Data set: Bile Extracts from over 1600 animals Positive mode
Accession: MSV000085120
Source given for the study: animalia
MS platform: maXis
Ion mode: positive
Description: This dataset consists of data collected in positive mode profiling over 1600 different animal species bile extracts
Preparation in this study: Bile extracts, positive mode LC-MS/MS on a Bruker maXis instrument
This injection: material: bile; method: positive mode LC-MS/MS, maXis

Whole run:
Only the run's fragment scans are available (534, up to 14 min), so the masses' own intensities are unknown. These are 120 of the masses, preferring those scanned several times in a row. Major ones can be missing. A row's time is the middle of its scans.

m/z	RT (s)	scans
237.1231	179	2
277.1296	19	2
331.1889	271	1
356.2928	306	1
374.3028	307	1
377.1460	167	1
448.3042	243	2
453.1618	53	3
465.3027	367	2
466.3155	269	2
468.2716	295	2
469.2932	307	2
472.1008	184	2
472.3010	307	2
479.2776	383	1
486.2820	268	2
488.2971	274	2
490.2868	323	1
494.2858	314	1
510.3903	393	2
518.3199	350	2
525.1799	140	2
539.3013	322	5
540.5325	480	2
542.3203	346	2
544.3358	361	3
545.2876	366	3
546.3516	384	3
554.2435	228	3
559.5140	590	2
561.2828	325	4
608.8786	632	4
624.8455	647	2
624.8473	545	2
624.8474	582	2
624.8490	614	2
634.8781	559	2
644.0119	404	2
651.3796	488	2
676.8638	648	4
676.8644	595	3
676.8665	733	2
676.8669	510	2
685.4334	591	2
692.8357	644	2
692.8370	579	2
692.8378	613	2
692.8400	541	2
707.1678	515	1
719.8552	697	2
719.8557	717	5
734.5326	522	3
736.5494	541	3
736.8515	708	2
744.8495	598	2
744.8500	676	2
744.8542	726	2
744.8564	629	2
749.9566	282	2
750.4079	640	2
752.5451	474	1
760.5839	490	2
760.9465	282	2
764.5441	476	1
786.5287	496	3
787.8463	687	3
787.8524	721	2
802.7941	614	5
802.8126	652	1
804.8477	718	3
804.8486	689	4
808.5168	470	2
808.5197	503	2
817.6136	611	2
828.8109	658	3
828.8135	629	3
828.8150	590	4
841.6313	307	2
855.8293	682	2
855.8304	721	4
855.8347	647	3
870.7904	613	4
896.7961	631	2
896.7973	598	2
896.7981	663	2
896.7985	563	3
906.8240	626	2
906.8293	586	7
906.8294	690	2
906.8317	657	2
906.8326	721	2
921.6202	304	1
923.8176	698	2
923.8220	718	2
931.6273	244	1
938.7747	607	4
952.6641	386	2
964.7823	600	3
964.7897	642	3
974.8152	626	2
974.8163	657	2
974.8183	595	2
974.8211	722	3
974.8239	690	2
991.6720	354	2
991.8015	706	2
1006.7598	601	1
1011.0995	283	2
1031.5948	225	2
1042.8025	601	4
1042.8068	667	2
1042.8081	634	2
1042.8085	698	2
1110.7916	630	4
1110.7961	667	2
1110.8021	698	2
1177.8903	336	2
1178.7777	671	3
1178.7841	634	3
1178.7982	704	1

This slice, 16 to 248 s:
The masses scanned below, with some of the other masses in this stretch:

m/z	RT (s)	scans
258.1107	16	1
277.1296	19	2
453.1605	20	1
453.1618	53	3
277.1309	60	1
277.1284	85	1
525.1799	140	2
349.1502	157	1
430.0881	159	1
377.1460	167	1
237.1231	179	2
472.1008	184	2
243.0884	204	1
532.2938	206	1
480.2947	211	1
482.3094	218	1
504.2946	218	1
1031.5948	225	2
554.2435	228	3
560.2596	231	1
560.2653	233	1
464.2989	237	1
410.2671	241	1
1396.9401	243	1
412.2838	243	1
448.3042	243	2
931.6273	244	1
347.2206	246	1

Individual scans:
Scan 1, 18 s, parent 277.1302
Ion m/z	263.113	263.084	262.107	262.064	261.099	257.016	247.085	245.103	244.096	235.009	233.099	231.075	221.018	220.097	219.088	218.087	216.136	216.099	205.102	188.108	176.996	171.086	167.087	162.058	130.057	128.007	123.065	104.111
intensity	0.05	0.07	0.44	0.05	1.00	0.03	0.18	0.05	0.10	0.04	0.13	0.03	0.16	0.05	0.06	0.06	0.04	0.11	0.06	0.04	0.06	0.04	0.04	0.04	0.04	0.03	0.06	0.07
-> Formula C13H16N4O3, ion [M+H]+. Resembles 3-Desmethyltrimethoprim (c1c(Cc2cnc(N)nc2N)cc(OC)c(OC)c1O) but not peak for peak; possibly an isomer. Could also be 4-Desmethyltrimethoprim (COc1cc(Cc2cnc(N)nc2N)cc(OC)c1O).
Fragment ions: 188.108 = C12H14NO+ (CH3N3O2 lost); 219.088 = C10H11N4O2+ (C3H6O lost); 245.103 = C12H13N4O2+ (CH4O lost); 247.085 = C11H11N4O3+ (C2H6 lost); 261.099 = C12H13N4O3+ (CH4 lost)

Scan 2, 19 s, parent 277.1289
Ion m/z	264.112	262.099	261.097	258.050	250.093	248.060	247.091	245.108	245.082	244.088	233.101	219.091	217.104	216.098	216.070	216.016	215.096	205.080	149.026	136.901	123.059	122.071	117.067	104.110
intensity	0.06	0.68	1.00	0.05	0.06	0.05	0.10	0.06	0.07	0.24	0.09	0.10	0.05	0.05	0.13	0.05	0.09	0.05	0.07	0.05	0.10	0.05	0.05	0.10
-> Tentative composition C13H17N4O3+.

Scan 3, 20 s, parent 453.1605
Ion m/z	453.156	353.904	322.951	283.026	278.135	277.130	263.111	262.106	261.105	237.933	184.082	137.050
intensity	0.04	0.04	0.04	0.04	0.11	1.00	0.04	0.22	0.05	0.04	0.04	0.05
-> C19H25N4O9+; most likely C19H24N4O9 as [M+H]+. No structure assigned. Estimated probability 0.90. Likely class: Organooxygen compounds.
Fragment ions: 184.082 = C5H14NO6+; 277.130 = C13H17N4O3+

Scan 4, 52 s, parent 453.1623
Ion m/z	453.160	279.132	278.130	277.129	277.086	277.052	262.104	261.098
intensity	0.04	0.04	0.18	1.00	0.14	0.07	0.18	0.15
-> C19H25N4O9+; most likely C19H24N4O9 as [M+H]+. No structure assigned. Estimated probability 0.90. Likely class: Organooxygen compounds.
Fragment ions: 262.104 = C9H16N3O6+; 277.052 = C17H9O4+; 453.160 = precursor

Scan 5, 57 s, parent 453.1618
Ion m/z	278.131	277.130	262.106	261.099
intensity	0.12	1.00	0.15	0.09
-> C19H25N4O9+; most likely C19H24N4O9 as [M+H]+. No structure assigned. Estimated probability 0.91. Likely class: Organooxygen compounds.
Fragment ions: 277.130 = C13H17N4O3+

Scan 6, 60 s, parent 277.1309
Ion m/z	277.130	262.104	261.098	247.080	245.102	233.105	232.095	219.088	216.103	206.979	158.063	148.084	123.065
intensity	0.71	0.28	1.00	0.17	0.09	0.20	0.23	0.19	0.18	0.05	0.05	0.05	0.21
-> Putatively 3-Desmethyltrimethoprim (C13H16N4O3, [M+H]+): COc1cc(Cc2cnc(N)nc2N)cc(O)c1OC The spectrum does not separate it from 4-Desmethyltrimethoprim (COc1cc(Cc2cnc(N)nc2N)cc(OC)c1O).
Fragment ions: 219.088 = C10H11N4O2+ (C3H6O lost); 233.105 = C11H13N4O2+ (C2H4O lost); 245.102 = C12H13N4O2+ (CH4O lost); 261.098 = C12H13N4O3+ (CH4 lost); 277.130 = precursor

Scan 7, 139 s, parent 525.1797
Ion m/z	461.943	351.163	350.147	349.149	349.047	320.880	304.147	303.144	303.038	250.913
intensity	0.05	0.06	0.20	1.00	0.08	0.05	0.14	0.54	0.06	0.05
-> Neutral losses: C6H8O6 to 349.149. Tentative formulas, best first: C26H29N4O6S+, score 0.25.

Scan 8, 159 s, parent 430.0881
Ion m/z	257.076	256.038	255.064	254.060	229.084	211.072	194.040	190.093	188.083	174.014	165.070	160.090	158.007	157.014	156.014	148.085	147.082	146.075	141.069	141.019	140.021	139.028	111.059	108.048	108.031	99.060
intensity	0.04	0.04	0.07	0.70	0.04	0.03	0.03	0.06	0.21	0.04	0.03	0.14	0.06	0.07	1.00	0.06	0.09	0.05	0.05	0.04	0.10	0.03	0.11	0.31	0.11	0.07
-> Likely Cc1cc(N(C2OC(C(=O)O)C(O)C(O)C2O)S(=O)(=O)c2ccc(N)cc2)no1 (C16H19N3O9S, [M+H]+). Estimated probability 0.70.
Fragment ions: 108.048 = C3H10NOS+; 140.021 = C2H6NO6+; 146.075 = C5H12N3S+; 147.082 = C10H11O+; 156.014 = C2H6NO7+; 157.014 = C6H5O5+; 160.090 = C6H14N3S+; 188.083 = C10H10N3O+; 254.060 = C10H12N3O3S+ (piece *N(c1cc(C)on1)S(=O)(=O)c1ccc(N)cc1)
Possible structures for C16H19N3O9S [M+H]+ (probability): Cc1cc(N(C2OC(C(=O)O)C(O)C(O)C2O)S(=O)(=O)c2ccc(N)cc2)no1 70%; Cc1cc(N(C(=O)C2OC(O)C(O)C(O)C2O)S(=O)(=O)c2ccc(N)cc2)no1 4%; something else 26%

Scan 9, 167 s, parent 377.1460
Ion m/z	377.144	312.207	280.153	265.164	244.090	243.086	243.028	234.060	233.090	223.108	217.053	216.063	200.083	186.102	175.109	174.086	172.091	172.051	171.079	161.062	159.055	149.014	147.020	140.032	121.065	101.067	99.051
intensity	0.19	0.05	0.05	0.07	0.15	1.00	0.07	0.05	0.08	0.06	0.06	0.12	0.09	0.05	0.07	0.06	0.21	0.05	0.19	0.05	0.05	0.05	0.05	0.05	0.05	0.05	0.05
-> Likely Riboflavin, Cc1cc2nc3c(=O)[nH]c(=O)nc-3n(CC(O)C(O)C(O)CO)c2cc1C (C17H20N4O6, [M+H]+). Estimated probability 0.84. Likely class: Pteridines and derivatives.
Fragment ions: 121.065 = C8H9O+; 159.055 = C9H7N2O+; 172.051 = C9H6N3O+; 175.109 = C7H15N2O3+; 186.102 = C11H12N3+; 200.083 = C11H10N3O+; 216.063 = C7H10N3O5+; 223.108 = C11H15N2O3+; 233.090 = C7H13N4O5+; 377.144 = precursor
Possible structures for C17H20N4O6 [M+H]+ (probability): Riboflavin, Cc1cc2nc3c(=O)[nH]c(=O)nc-3n(CC(O)C(O)C(O)CO)c2cc1C 84%; Cc1ccc2c(nc3c(=O)[nH]c(=O)nc-3n2CC(O)C(O)C(O)CO)c1C 4%; something else 12%

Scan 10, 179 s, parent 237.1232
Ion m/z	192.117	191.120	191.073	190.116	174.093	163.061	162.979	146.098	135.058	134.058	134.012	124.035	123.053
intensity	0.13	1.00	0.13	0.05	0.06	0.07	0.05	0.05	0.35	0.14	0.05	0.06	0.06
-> C12H17N2O3+; most likely C12H16N2O3 as [M+H]+. No structure assigned. Estimated probability 0.76.
Fragment ions: 146.098 = C10H12N+ (C2H5NO3 lost); 174.093 = C11H12NO+ (CH5NO2 lost); 191.073 = C11H11O3+ (CH6N2 lost); 191.120 = C11H15N2O+ (CH2O2 lost)
Possible structures for C12H16N2O3 [M+H]+ (probability): 4-methyl-2-(pyridine-3-carbonylamino)pentanoic acid, CC(C)CC(NC(=O)c1cccnc1)C(=O)O 29%; something else 71%

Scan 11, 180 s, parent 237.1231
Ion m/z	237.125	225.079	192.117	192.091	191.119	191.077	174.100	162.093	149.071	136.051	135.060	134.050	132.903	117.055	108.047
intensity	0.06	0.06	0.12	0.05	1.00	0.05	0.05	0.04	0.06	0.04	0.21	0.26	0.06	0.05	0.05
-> C12H17N2O3+; most likely C12H16N2O3 as [M+H]+. No structure assigned. Estimated probability 0.91. Likely class: Carboxylic acids and derivatives.
Fragment ions: 117.055 = C5H9O3+; 149.071 = C8H9N2O+ (C4H8O2 lost); 162.093 = C10H12NO+ (C2H5NO2 lost); 191.119 = C11H15N2O+ (CH2O2 lost); 237.125 = precursor
Possible structures for C12H16N2O3 [M+H]+ (probability): 4-methyl-2-(pyridine-3-carbonylamino)pentanoic acid, CC(C)CC(NC(=O)c1cccnc1)C(=O)O 25%; 3-methyl-2-(pyridine-3-carbonylamino)pentanoic acid, CCC(C)C(NC(=O)c1cccnc1)C(=O)O (in silico) 5%; something else 70%

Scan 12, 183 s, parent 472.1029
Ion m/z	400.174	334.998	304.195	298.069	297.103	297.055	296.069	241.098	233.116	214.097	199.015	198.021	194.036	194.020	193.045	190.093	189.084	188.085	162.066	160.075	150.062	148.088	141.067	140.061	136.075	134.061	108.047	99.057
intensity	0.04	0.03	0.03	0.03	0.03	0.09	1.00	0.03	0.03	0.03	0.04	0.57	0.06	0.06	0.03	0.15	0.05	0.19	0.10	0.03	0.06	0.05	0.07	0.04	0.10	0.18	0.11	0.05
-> C18H22N3O10S+; most likely C18H21N3O10S as [M+H]+. No structure assigned. Estimated probability 0.89.
Fragment ions: 99.057 = C4H7N2O+; 108.047 = C3H10NOS+; 134.061 = C8H8NO+; 141.067 = C6H9N2O2+; 148.088 = C8H10N3+; 162.066 = C8H8N3O+; 188.085 = C7H14N3OS+; 194.020 = C7H4N3O4+; 198.021 = C8H8NO3S+
Possible structures for C18H21N3O10S [M+H]+ (probability): CC(=O)Nc1ccc(S(=O)(=O)N(c2cc(C)on2)C2OC(C(=O)O)C(O)C(O)C2O)cc1 (in silico) 18%; CC(=O)Nc1ccc(S(=O)(=O)Nc2cc(CC3OC(C(=O)O)C(O)C(O)C3O)on2)cc1 (in silico) 3%; something else 79%

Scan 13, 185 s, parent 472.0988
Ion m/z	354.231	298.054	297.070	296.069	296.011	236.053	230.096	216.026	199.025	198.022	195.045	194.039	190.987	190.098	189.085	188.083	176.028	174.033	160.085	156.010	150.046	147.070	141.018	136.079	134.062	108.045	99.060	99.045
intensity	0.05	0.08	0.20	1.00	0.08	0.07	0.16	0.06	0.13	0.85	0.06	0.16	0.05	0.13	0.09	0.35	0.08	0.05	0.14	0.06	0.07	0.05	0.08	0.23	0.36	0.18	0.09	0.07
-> C18H22N3O10S+; most likely C18H21N3O10S as [M+H]+. No structure assigned. Estimated probability 0.89.
Fragment ions: 99.045 = C5H7O2+; 108.045 = C6H6NO+; 134.062 = C8H8NO+; 136.079 = C5H14NOS+; 141.018 = C6H5O4+; 176.028 = C8H6N3S+; 188.083 = C10H10N3O+; 190.098 = C10H12N3O+; 190.987 = C2H7O8S+; 194.039 = C8H8N3OS+; 198.022 = C8H8NO3S+; 216.026 = C6H6N3O6+
Possible structures for C18H21N3O10S [M+H]+ (probability): CC(=O)Nc1ccc(S(=O)(=O)N(c2cc(C)on2)C2OC(C(=O)O)C(O)C(O)C2O)cc1 (in silico) 18%; CC(=O)Nc1ccc(S(=O)(=O)Nc2cc(CC3OC(C(=O)O)C(O)C(O)C3O)on2)cc1 (in silico) 3%; something else 79%

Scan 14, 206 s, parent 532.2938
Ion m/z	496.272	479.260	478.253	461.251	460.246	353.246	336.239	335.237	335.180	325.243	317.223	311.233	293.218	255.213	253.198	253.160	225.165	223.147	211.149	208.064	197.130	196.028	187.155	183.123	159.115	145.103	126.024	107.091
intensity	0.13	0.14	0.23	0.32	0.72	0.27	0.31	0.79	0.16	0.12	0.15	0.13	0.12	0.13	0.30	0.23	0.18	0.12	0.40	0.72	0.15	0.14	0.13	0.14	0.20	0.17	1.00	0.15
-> C26H46NO8S+; most likely C26H45NO8S as [M+H]+. No structure assigned. Estimated probability 0.92. Likely class: Steroids and steroid derivatives.
Fragment ions: 145.103 = C11H13+; 196.028 = C5H10NO5S+; 208.064 = C7H14NO4S+; 211.149 = C16H19+; 225.165 = C17H21+; 253.160 = C18H21O+; 335.237 = C24H31O+; 353.246 = C24H33O2+; 478.253 = C22H40NO8S+ (C4H6 lost); 496.272 = C26H42NO6S+ (2 H2O lost)

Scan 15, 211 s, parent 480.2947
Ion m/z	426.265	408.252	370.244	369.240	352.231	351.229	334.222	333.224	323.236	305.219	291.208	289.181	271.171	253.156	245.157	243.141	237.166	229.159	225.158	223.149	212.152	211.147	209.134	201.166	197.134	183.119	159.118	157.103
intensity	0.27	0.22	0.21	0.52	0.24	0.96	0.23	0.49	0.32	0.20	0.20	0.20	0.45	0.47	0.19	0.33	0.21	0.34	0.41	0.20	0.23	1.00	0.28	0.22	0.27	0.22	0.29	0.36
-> Tentative composition C26H42NO7+. Estimated probability 0.76.
Fragment ions: 157.103 = C12H13+; 159.118 = C12H15+; 197.134 = C15H17+; 201.166 = C15H21+; 209.134 = C16H17+; 223.149 = C17H19+; 229.159 = C16H21O+; 237.166 = C18H21+; 243.141 = C16H19O2+; 245.157 = C16H21O2+; 271.171 = C18H23O2+; 289.181 = C18H25O3+; 323.236 = C23H31O+; 333.224 = C24H29O+; 334.222 = C16H32NO6+; 426.265 = C26H36NO4+ (3 H2O lost)

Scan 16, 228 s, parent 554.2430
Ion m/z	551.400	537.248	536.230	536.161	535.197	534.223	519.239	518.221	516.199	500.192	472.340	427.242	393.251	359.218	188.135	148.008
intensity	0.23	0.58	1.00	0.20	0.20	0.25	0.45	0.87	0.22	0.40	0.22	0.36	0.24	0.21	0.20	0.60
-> Tentative formulas, best first: C27H42NO7P2+, score 0.22.

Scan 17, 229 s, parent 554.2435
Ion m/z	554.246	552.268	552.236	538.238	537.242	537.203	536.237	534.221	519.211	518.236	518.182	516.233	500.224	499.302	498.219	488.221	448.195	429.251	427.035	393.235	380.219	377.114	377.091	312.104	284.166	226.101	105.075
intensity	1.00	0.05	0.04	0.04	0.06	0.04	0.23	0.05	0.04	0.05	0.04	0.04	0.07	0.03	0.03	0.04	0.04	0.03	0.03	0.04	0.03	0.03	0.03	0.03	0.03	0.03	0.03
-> Neutral losses: H2O to 536.237, H2O + NH3 to 519.211.

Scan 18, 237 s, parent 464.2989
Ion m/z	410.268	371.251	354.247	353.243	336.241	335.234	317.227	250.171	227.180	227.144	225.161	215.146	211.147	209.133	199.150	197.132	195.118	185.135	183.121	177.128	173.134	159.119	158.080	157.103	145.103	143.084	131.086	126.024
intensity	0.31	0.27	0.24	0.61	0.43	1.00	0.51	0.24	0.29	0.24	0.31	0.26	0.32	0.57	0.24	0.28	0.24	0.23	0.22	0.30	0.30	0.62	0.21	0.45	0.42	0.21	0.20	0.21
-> C26H42NO6+; most likely C26H41NO6 as [M+H]+. No structure assigned. Estimated probability 0.74. Likely class: Steroids and steroid derivatives.
Fragment ions: 131.086 = C10H11+; 157.103 = C12H13+; 159.119 = C12H15+; 173.134 = C13H17+; 177.128 = C12H17O+; 185.135 = C14H17+; 195.118 = C15H15+; 197.132 = C15H17+; 199.150 = C15H19+; 209.133 = C16H17+; 211.147 = C16H19+; 227.144 = C16H19O+; 227.180 = C17H23+; 317.227 = C24H29+; 336.241 = C16H34NO6+

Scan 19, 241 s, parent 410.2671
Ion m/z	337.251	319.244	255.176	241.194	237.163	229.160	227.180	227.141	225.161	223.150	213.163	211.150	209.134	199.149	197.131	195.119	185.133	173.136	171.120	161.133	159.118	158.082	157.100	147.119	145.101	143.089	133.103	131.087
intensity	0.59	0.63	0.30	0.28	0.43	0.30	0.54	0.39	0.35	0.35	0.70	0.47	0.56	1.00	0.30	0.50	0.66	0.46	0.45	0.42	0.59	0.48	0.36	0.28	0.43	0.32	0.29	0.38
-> Tentative composition C26H36NO3+. A better scan would help confirm this. Estimated probability 0.75.
Fragment ions: 131.087 = C10H11+; 145.101 = C11H13+; 158.082 = C7H12NO3+; 159.118 = C12H15+; 161.133 = C12H17+; 185.133 = C14H17+; 195.119 = C15H15+; 199.149 = C15H19+; 209.134 = C16H17+; 211.150 = C16H19+; 213.163 = C16H21+; 223.150 = C17H19+; 227.180 = C17H23+; 229.160 = C16H21O+; 237.163 = C18H21+; 241.194 = C18H25+; 255.176 = C18H23O+; 319.244 = C24H31+ (C2H5NO3 lost); 337.251 = C24H33O+ (C2H3NO2 lost)

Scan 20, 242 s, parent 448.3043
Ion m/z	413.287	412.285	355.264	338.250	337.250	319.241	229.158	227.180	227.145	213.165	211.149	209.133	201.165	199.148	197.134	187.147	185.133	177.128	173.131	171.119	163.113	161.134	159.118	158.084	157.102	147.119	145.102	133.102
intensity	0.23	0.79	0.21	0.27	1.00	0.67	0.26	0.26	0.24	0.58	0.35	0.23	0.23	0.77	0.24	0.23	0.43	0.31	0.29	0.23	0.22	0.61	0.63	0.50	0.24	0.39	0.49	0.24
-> The ion is C26H42NO5+. Estimated probability 1.00. Likely class: Steroids and steroid derivatives.
Fragment ions: 133.102 = C10H13+; 145.102 = C11H13+; 147.119 = C11H15+; 157.102 = C12H13+; 159.118 = C12H15+; 161.134 = C12H17+; 163.113 = C11H15O+; 177.128 = C12H17O+; 185.133 = C14H17+; 197.134 = C15H17+; 199.148 = C15H19+; 201.165 = C15H21+; 209.133 = C16H17+; 211.149 = C16H19+; 213.165 = C16H21+; 227.145 = C16H19O+; 227.180 = C17H23+; 229.158 = C16H21O+; 319.241 = C24H31+; 338.250 = C23H32NO+; 355.264 = C24H35O2+ (C2H7NO3 lost); 412.285 = C26H38NO3+ (2 H2O lost)

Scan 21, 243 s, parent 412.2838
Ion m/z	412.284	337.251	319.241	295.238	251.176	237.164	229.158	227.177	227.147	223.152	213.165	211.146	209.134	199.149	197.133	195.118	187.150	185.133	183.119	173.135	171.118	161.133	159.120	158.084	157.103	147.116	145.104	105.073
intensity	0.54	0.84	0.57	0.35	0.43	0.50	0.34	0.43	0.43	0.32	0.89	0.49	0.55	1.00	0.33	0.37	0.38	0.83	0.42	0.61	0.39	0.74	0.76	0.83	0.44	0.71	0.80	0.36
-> The ion is C26H38NO3+. May be an in-source fragment. Estimated probability 0.92.
Fragment ions: 147.116 = C11H15+; 157.103 = C12H13+; 161.133 = C12H17+; 171.118 = C13H15+; 173.135 = C13H17+; 183.119 = C14H15+; 185.133 = C14H17+; 187.150 = C14H19+; 195.118 = C15H15+; 197.133 = C15H17+; 199.149 = C15H19+; 209.134 = C16H17+; 213.165 = C16H21+; 229.158 = C16H21O+; 237.164 = C18H21+; 319.241 = C24H31+ (C2H7NO3 lost); 412.284 = precursor

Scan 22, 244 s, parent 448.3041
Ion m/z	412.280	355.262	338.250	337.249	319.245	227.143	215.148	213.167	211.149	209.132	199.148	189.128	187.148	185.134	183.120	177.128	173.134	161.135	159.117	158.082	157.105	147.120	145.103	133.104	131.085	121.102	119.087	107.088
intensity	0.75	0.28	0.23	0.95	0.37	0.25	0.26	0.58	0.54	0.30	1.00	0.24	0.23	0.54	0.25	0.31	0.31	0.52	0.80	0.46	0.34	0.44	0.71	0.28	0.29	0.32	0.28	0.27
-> Likely glycohyocholic acid, CC(CCC(=O)NCC(=O)O)C1CCC2C3C(O)C(O)C4CC(O)CCC4(C)C3CCC12C or a close isomer (C26H43NO6, [M+H-H2O]+). Estimated probability 0.72. Likely class: Steroids and steroid derivatives.
Fragment ions: 119.087 = C9H11+; 121.102 = C9H13+; 131.085 = C10H11+; 145.103 = C11H13+; 158.082 = C7H12NO3+; 159.117 = C12H15+; 161.135 = C12H17+; 173.134 = C13H17+; 177.128 = C12H17O+; 185.134 = C14H17+; 187.148 = C14H19+; 189.128 = C13H17O+; 199.148 = C15H19+; 209.132 = C16H17+; 211.149 = C16H19+; 213.167 = C16H21+; 227.143 = C16H19O+; 319.245 = C24H31+; 355.262 = C24H35O2+ (C2H7NO3 lost)
Possible structures (probability): glycohyocholic acid, CC(CCC(=O)NCC(=O)O)C1CCC2C3C(O)C(O)C4CC(O)CCC4(C)C3CCC12C as [M+H-H2O]+ 9%; CC(CCC(=O)NCC(=O)O)C1CCC2C3C(O)C=C4CC(O)CCC4(C)C3CCC12C as [M+H]+ 5%; something else 86%

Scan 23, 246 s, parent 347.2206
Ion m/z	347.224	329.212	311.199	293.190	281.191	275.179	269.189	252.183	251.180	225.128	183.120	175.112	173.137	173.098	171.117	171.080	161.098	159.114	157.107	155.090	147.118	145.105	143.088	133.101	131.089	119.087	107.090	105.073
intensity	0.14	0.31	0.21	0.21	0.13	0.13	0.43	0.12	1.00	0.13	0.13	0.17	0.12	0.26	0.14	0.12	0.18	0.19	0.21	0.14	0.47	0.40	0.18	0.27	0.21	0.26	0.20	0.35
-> The ion is C21H31O4+. Estimated probability 1.00. Likely class: Steroids and steroid derivatives.
Fragment ions: 119.087 = C9H11+; 133.101 = C10H13+; 147.118 = C11H15+; 171.080 = C12H11O+; 171.117 = C13H15+; 173.098 = C12H13O+; 175.112 = C12H15O+; 251.180 = C19H23+; 269.189 = C19H25O+ (C2H6O3 lost); 275.179 = C21H23+; 281.191 = C20H25O+; 293.190 = C21H25O+ (3 H2O lost); 329.212 = C21H29O3+ (H2O lost); 347.224 = precursor
Possible structures for C21H30O4 [M+H]+ (probability): CC(=O)C1(O)CCC2C3C(=O)C=C4CC(O)CCC4(C)C3CCC21C 5%; CC(=O)C1CCC2C3=CC(=O)C4CC(O)C(O)CC4(C)C3CCC12C 5%; something else 90%

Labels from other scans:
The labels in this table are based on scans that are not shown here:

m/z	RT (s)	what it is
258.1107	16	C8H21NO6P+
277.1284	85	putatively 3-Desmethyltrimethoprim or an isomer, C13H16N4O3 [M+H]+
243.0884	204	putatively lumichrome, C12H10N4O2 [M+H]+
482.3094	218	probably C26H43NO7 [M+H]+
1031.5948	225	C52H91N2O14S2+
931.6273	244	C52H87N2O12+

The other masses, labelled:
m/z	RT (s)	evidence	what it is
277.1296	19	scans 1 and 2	tentatively 3-Desmethyltrimethoprim or an isomer, C13H16N4O3 [M+H]+
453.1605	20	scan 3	probably C19H24N4O9 [M+H]+
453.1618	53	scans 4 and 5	probably C19H24N4O9 [M+H]+
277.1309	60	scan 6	putatively 3-Desmethyltrimethoprim or an isomer, C13H16N4O3 [M+H]+
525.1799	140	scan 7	unknown
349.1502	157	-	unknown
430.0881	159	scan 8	likely Cc1cc(N(C2OC(C(=O)O)C(O)C(O)C2O)S(=O)(=O)c2ccc(N)cc2)no1, C16H19N3O9S [M+H]+
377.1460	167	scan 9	likely Riboflavin, C17H20N4O6 [M+H]+
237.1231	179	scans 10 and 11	probably C12H16N2O3 [M+H]+
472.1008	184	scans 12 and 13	probably C18H21N3O10S [M+H]+
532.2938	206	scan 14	probably C26H45NO8S [M+H]+
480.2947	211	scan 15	tentatively C26H42NO7+
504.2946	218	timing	probably [M+Na]+ of the molecule that gives 482.3094 (C26H43NO7)
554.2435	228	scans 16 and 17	unknown
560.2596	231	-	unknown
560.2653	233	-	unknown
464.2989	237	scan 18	probably C26H41NO6 [M+H]+
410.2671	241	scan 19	tentatively C26H36NO3+
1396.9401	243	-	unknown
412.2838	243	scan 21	probably C26H38NO3+
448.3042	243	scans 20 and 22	likely glycohyocholic acid or an isomer, C26H43NO6 [M+H-H2O]+
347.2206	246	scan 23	C21H31O4+

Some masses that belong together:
- At 218 s, 2 masses probably come from one molecule, C26H43NO7: 482.3094 [M+H]+ and 504.2946 [M+Na]+.